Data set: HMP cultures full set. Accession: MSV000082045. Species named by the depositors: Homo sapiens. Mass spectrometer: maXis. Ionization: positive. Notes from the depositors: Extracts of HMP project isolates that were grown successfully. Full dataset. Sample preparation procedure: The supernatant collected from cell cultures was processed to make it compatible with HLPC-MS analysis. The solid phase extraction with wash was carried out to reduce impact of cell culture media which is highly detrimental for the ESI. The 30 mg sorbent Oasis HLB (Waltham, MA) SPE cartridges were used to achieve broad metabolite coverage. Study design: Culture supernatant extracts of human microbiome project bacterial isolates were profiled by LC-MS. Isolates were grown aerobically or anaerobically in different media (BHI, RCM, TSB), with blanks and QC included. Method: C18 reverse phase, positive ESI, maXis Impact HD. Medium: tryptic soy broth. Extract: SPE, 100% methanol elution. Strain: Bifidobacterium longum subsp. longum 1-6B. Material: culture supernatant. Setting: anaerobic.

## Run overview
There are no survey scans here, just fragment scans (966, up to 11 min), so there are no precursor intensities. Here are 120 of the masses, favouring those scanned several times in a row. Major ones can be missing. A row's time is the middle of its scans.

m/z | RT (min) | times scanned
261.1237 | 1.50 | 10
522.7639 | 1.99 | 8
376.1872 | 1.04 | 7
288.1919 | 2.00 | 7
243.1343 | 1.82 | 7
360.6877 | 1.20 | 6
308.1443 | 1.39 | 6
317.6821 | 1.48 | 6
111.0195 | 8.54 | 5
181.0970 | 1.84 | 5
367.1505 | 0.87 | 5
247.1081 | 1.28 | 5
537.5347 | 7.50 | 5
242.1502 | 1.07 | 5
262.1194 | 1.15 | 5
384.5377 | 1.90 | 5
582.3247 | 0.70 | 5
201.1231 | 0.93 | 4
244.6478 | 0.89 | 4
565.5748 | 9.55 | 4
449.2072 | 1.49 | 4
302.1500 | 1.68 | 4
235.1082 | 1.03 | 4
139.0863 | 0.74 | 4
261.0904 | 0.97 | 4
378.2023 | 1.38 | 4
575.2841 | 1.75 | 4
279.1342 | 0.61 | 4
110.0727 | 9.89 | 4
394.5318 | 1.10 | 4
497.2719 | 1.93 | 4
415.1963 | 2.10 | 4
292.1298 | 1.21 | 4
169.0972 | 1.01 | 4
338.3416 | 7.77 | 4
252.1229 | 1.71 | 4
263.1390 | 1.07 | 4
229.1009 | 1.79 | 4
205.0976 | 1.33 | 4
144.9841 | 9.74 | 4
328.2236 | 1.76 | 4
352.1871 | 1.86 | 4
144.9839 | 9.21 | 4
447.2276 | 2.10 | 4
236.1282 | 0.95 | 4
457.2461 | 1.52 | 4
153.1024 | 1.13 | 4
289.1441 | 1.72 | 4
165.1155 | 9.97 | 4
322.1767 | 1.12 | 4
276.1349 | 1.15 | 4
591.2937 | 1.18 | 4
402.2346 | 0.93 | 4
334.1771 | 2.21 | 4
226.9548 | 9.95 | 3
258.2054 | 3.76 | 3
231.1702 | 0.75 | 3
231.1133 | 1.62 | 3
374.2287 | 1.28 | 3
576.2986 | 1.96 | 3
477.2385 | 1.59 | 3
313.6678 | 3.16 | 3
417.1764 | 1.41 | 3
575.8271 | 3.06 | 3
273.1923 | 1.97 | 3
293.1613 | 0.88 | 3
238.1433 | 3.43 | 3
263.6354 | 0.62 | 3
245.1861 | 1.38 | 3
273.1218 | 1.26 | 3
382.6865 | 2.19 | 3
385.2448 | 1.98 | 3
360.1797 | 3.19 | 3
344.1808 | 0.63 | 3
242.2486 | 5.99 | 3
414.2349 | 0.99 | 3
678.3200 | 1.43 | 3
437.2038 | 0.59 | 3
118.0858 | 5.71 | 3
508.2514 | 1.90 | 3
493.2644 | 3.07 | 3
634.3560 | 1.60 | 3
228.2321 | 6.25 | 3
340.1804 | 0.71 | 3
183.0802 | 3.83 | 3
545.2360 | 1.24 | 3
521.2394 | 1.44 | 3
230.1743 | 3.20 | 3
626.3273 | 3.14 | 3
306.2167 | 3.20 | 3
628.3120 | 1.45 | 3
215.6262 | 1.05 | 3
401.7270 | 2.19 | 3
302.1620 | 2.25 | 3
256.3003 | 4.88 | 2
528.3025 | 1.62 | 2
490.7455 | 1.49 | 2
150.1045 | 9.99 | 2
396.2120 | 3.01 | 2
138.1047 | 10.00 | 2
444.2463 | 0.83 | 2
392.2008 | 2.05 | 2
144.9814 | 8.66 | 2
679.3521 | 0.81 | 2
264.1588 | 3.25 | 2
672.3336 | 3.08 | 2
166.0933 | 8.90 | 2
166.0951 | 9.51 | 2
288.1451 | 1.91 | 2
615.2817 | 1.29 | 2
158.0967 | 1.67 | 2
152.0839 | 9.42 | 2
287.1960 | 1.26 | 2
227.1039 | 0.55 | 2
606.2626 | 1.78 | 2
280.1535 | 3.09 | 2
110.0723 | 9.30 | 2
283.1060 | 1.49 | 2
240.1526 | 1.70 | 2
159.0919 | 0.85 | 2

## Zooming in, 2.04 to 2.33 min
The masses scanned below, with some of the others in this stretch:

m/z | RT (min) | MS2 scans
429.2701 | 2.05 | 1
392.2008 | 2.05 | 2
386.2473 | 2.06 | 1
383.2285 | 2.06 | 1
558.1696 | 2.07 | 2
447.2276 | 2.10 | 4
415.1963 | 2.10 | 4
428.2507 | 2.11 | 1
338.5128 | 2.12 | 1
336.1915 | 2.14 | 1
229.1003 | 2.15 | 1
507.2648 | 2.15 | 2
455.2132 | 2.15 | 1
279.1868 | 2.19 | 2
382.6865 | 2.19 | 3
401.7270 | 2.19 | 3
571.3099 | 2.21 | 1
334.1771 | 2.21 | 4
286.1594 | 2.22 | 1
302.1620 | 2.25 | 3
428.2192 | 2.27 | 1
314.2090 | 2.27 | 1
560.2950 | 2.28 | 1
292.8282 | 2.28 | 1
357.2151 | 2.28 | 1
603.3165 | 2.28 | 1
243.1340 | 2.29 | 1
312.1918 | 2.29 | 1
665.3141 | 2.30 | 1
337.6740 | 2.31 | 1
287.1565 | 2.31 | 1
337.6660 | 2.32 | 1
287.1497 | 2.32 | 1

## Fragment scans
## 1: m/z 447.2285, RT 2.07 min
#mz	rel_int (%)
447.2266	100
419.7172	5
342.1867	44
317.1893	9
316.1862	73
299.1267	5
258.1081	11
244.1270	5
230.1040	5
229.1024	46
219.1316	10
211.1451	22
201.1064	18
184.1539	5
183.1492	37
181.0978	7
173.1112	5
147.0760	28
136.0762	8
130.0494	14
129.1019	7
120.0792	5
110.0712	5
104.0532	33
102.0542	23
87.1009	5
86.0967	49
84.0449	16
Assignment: Assigned product ions: 316.1862 C14H26N3O5+, 229.1024 C15H17S+, 183.1492 C10H19N2O+, 147.0760 C5H11N2O3+, 104.0532 C4H10NS+, 86.0967 C5H12N+. Ion C19H35N4O6S+, likely [M+H]+ of C19H34N4O6S; structure open. (p = 0.96).
Possible structures for C19H34N4O6S [M+H]+ (probability): CSCCC(N)C(=O)N1CCCC1C(=O)NC(CC(C)C)C(=O)NC(CO)C(=O)O (in silico) 8%; CCC(C)C(NC(=O)C1CCCN1C(=O)C(N)CCSC)C(=O)NC(CO)C(=O)O (in silico) 7%; none of these 85%

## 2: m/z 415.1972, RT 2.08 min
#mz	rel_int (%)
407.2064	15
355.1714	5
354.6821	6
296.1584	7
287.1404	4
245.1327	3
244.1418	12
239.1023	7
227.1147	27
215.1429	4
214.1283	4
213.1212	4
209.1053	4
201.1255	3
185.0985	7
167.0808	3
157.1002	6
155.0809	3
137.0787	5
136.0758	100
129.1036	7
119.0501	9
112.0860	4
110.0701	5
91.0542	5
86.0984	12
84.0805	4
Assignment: Ion C21H27N4O5+, likely [M+H]+ of C21H26N4O5; structure open. A better scan would help confirm this. (p = 0.72)

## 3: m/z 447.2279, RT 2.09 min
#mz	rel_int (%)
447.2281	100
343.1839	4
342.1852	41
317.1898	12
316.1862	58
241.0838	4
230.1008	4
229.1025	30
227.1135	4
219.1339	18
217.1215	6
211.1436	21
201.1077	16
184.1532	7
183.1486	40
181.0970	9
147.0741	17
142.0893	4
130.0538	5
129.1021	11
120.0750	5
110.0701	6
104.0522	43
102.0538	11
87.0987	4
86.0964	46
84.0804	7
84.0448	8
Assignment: Fragment formulas: 316.1862 C14H26N3O5+, 104.0522 C4H10NS+, 86.0964 C5H12N+. Ion C19H35N4O6S+, likely [M+H]+ of C19H34N4O6S; structure open. (p = 0.97).
Possible structures for C19H34N4O6S [M+H]+ (probability): CSCCC(N)C(=O)N1CCCC1C(=O)NC(CC(C)C)C(=O)NC(CO)C(=O)O (in silico) 8%; CCC(C)C(NC(=O)C1CCCN1C(=O)C(N)CCSC)C(=O)NC(CO)C(=O)O (in silico) 7%; none of these 85%

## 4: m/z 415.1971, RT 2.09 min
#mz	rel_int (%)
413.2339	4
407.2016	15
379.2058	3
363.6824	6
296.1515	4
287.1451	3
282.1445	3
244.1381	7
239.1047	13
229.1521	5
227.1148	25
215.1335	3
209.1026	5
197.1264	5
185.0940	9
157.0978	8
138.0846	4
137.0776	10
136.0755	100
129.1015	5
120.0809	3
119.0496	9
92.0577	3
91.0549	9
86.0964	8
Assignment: Ion C21H27N4O5+, likely [M+H]+ of C21H26N4O5; structure open. A better scan would help confirm this. (p = 0.73)

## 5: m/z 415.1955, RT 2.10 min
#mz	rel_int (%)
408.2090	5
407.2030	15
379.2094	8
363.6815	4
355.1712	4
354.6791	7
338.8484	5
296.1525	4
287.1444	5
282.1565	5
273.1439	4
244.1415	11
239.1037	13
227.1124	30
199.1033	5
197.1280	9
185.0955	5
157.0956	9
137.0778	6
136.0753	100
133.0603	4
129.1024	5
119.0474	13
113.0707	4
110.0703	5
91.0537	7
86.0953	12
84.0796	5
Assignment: Ion formula probably C21H27N4O5+. A better scan would help confirm this. (p = 0.69)

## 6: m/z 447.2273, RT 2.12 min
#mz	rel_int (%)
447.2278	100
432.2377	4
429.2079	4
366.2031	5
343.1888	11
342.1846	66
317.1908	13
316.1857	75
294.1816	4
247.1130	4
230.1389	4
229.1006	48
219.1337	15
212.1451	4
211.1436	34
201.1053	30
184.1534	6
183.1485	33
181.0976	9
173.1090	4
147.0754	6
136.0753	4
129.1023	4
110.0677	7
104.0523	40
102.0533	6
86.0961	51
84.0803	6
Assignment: Fragments: 342.1846 C16H28N3O3S+, 104.0523 C4H10NS+, 86.0961 C5H12N+. Ion C19H35N4O6S+, likely [M+H]+ of C19H34N4O6S; structure open. (p = 0.98).
Possible structures for C19H34N4O6S [M+H]+ (probability): CSCCC(N)C(=O)N1CCCC1C(=O)NC(CC(C)C)C(=O)NC(CO)C(=O)O (in silico) 8%; CCC(C)C(NC(=O)C1CCCN1C(=O)C(N)CCSC)C(=O)NC(CO)C(=O)O (in silico) 7%; none of these 85%

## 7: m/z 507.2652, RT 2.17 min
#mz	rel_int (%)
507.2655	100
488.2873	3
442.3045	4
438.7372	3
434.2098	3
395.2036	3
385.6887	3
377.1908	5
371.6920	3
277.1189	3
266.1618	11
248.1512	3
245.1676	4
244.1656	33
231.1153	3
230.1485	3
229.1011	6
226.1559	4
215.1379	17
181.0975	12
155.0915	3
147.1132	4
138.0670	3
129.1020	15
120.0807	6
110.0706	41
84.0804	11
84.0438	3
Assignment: Fragments with one fitting formula: 120.0807 C8H10N+, 84.0804 C5H10N+, 84.0438 C4H6NO+. Often a marker: 84.0804 (lysine or pipecolate immonium); isomers are possible.

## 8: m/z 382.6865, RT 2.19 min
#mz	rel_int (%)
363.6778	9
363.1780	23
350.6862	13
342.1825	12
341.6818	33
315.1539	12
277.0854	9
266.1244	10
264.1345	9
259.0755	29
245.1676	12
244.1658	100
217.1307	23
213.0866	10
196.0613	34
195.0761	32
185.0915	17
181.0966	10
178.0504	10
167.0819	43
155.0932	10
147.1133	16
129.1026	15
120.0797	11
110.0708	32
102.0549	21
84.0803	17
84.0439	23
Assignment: Fragments with one fitting formula: 129.1026 C6H13N2O+, 102.0549 C4H8NO2+, 84.0803 C5H10N+, 84.0439 C4H6NO+. Often a marker: 84.0803 (lysine or pipecolate immonium), 84.0439 (glutamate or glutamine fragment); isomers are possible.

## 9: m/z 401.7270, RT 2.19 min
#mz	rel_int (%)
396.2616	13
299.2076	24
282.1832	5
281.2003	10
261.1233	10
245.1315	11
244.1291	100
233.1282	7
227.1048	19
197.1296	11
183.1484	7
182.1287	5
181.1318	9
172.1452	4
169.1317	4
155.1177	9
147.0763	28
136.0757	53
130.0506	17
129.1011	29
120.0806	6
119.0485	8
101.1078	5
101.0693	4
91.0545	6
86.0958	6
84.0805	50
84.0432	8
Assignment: Fragments with one fitting formula: 120.0806 C8H10N+, 101.1078 C5H13N2+, 91.0545 C7H7+, 86.0958 C5H12N+, 84.0805 C5H10N+. Often a marker: 84.0805 (lysine or pipecolate immonium); isomers are possible.

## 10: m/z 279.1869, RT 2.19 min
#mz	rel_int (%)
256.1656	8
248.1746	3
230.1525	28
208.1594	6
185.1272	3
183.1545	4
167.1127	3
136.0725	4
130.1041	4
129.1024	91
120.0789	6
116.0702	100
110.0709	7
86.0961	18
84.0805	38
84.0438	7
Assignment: Ion formula probably C19H23N2+. A better scan would help confirm this. Much of the strong signal is not assigned to this ion.

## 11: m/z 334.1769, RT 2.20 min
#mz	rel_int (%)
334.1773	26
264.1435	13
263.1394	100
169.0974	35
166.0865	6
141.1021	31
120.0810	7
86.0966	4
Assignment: Fragment formulas: 263.1394 C14H19N2O3+, 169.0974 C8H13N2O2+, 141.1021 C7H13N2O+. [M+H]+ of C17H23N3O4; probably Ala-Pro-Phe, CC(N)C(=O)N1CCCC1C(=O)NC(Cc1ccccc1)C(=O)O or a near isomer. (p = 0.75)

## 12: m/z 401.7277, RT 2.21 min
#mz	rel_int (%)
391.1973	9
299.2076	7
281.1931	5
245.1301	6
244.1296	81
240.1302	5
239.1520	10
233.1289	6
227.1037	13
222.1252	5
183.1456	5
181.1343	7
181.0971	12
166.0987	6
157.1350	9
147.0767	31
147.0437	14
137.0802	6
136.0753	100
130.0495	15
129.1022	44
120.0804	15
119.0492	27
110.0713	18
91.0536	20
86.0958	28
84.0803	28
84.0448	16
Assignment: Fragments with one fitting formula: 130.0495 C5H8NO3+, 91.0536 C7H7+, 86.0958 C5H12N+, 84.0803 C5H10N+, 84.0448 C4H6NO+. Often a marker: 91.0536 (benzyl or tropylium), 86.0958 (leucine or isoleucine immonium), 84.0803 (lysine or pipecolate immonium); isomers are possible.

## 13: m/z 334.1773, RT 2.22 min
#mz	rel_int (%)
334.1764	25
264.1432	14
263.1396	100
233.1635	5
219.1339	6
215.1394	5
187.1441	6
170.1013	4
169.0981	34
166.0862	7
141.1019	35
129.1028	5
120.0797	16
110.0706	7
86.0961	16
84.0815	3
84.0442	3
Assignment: Fragments: 263.1396 C14H19N2O3+, 141.1019 C7H13N2O+, 86.0961 C5H12N+. [M+H]+ of C17H23N3O4; probably Ala-Pro-Phe, CC(N)C(=O)N1CCCC1C(=O)NC(Cc1ccccc1)C(=O)O or a near isomer. (p = 0.74)

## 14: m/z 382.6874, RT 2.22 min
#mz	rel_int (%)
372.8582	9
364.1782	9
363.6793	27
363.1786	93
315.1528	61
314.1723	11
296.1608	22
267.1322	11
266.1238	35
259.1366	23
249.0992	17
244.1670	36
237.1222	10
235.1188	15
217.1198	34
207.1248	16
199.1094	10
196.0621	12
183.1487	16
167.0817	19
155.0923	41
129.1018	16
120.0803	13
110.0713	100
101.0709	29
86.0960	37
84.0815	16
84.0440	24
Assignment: Fragments with one fitting formula: 120.0803 C8H10N+, 101.0709 C4H9N2O+, 86.0960 C5H12N+, 84.0815 C5H10N+, 84.0440 C4H6NO+. Often a marker: 86.0960 (leucine or isoleucine immonium), 84.0815 (lysine or pipecolate immonium), 84.0440 (glutamate or glutamine fragment); isomers are possible.

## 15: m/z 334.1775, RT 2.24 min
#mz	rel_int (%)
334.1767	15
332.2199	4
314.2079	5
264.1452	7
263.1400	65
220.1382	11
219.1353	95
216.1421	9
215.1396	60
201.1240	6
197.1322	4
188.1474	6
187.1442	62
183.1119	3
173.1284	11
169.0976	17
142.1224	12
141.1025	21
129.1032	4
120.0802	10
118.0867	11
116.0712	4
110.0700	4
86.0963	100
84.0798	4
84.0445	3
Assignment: Fragment formulas: 263.1400 C14H19N2O3+, 215.1396 C10H19N2O3+, 187.1442 C9H19N2O2+, 169.0976 C8H13N2O2+, 141.1025 C7H13N2O+, 86.0963 C5H12N+. [M+H]+ of C17H23N3O4; probably Ala-Pro-Phe, CC(N)C(=O)N1CCCC1C(=O)NC(Cc1ccccc1)C(=O)O or a near isomer. (p = 0.71)

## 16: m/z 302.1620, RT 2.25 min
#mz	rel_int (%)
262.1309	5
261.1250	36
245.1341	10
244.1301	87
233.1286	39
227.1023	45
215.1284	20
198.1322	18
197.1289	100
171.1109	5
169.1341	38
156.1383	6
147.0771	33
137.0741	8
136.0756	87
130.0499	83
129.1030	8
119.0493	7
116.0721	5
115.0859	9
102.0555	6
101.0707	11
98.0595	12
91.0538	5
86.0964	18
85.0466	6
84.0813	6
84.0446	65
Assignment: Fragments with one fitting formula: 169.1341 C9H17N2O+, 130.0499 C5H8NO3+, 101.0707 C4H9N2O+, 86.0964 C5H12N+, 84.0446 C4H6NO+. Often a marker: 86.0964 (leucine or isoleucine immonium), 84.0446 (glutamate or glutamine fragment); isomers are possible.

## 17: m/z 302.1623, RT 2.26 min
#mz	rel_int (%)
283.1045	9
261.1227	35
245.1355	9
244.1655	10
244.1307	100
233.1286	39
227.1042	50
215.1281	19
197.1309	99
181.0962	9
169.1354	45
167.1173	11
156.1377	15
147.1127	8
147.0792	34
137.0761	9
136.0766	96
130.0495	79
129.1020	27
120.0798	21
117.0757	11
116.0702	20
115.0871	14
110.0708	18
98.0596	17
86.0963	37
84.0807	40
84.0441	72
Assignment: Fragments with one fitting formula: 136.0766 C8H10NO+, 116.0702 C5H10NO2+, 86.0963 C5H12N+, 84.0807 C5H10N+, 84.0441 C4H6NO+. Often a marker: 136.0766 (tyrosine immonium), 86.0963 (leucine or isoleucine immonium), 84.0807 (lysine or pipecolate immonium); isomers are possible.

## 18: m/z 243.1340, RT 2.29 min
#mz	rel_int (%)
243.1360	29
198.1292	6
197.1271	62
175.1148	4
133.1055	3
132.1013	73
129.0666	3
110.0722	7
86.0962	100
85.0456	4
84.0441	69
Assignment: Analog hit: Pyroglutamylvaline | CC(C)C(NC(=O)C1CCC(=O)N1)C(=O)O | [M+H]+ | delta +14.0157 | +CH2. Likely C11H18N2O4, observed as [M+H]+. Suggests one more CH2 (methylated form or homolog). The link is tentative.

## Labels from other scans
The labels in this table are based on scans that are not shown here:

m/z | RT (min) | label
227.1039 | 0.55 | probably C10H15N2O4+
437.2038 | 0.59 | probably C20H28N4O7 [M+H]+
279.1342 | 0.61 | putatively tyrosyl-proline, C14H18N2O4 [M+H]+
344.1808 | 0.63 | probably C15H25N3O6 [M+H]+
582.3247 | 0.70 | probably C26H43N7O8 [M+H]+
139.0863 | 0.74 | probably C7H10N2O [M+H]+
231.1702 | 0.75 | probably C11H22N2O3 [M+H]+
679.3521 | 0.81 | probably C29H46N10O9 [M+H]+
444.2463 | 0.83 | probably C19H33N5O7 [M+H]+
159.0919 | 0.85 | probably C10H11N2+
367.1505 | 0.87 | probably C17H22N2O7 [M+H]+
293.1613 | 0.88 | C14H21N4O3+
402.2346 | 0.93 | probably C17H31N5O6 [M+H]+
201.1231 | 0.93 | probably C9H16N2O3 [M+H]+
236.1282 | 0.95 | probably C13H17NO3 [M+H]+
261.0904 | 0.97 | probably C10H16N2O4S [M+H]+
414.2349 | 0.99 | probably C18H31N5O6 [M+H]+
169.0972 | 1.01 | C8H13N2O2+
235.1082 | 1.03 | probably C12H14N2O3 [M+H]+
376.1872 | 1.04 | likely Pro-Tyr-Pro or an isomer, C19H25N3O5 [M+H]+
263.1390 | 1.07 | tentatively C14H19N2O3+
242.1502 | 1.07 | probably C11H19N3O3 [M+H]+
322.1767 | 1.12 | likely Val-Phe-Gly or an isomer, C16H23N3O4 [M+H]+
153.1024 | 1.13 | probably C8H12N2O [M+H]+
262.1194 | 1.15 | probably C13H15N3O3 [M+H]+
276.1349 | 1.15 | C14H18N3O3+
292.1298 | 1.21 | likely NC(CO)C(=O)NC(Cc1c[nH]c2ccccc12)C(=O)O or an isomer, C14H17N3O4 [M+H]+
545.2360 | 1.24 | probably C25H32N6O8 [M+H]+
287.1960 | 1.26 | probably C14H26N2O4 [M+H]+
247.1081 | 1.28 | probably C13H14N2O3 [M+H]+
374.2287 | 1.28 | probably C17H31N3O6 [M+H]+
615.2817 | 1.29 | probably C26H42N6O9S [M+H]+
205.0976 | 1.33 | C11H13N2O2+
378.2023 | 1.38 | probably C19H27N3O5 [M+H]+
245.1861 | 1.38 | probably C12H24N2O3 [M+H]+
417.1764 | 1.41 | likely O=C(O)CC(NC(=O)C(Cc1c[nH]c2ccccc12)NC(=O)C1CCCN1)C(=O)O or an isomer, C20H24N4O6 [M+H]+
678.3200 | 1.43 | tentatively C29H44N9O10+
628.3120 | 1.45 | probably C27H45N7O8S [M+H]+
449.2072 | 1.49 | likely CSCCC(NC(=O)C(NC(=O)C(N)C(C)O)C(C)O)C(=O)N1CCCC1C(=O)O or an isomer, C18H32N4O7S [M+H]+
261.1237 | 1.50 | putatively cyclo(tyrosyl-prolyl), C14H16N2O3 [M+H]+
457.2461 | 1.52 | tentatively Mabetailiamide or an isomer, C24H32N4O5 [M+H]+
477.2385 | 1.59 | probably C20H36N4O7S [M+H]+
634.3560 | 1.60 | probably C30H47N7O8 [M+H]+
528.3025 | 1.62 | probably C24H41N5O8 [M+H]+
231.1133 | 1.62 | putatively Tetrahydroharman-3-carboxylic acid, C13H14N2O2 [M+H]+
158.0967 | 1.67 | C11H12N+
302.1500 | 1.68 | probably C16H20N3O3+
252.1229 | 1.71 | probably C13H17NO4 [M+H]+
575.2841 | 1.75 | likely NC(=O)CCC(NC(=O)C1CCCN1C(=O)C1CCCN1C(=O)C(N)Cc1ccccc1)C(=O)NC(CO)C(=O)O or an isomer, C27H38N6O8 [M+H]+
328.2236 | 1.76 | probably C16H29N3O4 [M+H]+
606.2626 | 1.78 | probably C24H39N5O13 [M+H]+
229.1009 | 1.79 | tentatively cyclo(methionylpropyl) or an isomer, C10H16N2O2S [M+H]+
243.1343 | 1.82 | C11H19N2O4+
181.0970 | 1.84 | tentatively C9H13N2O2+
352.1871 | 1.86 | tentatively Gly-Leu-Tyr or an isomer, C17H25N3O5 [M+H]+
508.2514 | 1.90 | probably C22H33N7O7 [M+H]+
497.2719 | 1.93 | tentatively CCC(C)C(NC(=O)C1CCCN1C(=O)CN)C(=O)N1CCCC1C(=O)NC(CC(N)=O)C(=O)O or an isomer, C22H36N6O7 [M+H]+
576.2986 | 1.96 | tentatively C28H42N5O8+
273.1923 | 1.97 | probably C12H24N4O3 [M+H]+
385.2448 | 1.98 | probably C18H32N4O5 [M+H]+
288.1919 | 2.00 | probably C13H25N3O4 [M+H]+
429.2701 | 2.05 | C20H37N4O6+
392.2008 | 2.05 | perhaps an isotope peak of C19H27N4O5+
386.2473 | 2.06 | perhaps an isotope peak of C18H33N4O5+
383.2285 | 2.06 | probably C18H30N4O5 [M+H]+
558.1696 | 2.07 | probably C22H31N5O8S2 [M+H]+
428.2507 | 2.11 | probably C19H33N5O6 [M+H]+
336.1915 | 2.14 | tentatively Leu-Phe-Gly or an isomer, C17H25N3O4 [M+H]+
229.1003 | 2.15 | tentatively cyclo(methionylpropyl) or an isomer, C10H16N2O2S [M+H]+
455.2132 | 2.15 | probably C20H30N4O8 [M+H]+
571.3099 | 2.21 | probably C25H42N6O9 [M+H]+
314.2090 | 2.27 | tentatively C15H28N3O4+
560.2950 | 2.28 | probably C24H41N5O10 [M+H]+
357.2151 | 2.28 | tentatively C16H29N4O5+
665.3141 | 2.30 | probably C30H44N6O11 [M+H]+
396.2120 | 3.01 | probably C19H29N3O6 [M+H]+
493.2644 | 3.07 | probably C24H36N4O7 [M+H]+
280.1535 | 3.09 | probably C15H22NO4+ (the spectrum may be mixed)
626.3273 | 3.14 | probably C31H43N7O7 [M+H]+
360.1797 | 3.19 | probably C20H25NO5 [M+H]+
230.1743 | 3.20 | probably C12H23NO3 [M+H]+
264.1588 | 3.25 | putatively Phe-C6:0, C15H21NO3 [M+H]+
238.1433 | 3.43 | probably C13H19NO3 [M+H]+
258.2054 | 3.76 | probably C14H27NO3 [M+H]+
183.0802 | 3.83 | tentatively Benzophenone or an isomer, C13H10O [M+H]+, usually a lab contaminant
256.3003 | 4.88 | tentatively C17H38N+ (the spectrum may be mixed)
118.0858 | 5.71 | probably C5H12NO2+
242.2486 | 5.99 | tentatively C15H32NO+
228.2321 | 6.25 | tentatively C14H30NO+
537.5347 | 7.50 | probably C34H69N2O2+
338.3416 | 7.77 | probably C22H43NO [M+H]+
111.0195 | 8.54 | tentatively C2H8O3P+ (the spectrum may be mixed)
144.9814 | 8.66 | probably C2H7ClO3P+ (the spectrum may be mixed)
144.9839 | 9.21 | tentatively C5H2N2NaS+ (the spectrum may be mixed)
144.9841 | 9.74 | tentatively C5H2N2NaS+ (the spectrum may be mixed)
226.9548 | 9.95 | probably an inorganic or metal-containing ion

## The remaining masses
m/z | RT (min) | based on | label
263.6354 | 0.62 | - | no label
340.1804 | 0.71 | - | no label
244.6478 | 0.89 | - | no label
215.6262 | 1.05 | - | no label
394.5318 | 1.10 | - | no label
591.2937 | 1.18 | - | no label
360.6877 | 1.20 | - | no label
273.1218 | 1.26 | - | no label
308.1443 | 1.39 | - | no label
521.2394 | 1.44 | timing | probably [2M+H]+ of the molecule that gives 261.1237 (putatively cyclo(tyrosyl-prolyl))
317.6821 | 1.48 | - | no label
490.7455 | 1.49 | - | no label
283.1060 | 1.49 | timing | probably [M+Na]+ of the molecule that gives 261.1237 (putatively cyclo(tyrosyl-prolyl))
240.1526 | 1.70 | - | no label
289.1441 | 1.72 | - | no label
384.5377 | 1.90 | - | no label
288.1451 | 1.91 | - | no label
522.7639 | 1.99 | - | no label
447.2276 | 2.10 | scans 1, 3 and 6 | probably C19H34N4O6S [M+H]+
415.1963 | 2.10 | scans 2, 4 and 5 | probably C21H26N4O5 [M+H]+
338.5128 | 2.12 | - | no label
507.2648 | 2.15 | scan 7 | no label
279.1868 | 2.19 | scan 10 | tentatively C19H23N2+ (the spectrum may be mixed)
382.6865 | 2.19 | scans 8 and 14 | no label
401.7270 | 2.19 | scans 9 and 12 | no label
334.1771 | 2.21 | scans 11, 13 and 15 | likely Ala-Pro-Phe or an isomer, C17H23N3O4 [M+H]+
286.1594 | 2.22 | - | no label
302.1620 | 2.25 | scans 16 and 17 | no label
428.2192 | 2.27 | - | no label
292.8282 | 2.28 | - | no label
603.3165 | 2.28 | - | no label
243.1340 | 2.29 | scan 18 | probably C11H18N2O4 [M+H]+
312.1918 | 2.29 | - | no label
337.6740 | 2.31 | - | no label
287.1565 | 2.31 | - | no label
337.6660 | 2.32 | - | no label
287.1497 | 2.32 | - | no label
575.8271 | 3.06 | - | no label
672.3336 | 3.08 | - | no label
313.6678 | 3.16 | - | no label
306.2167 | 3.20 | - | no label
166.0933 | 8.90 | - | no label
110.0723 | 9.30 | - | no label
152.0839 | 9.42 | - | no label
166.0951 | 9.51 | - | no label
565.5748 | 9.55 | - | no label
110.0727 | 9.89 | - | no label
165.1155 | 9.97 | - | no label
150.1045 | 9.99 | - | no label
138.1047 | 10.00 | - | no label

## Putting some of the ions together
- At 1.50 min, 3 masses probably come from one molecule, putatively cyclo(tyrosyl-prolyl) (C14H16N2O3): 261.1237 [M+H]+, 283.1060 [M+Na]+ and 521.2394 [2M+H]+.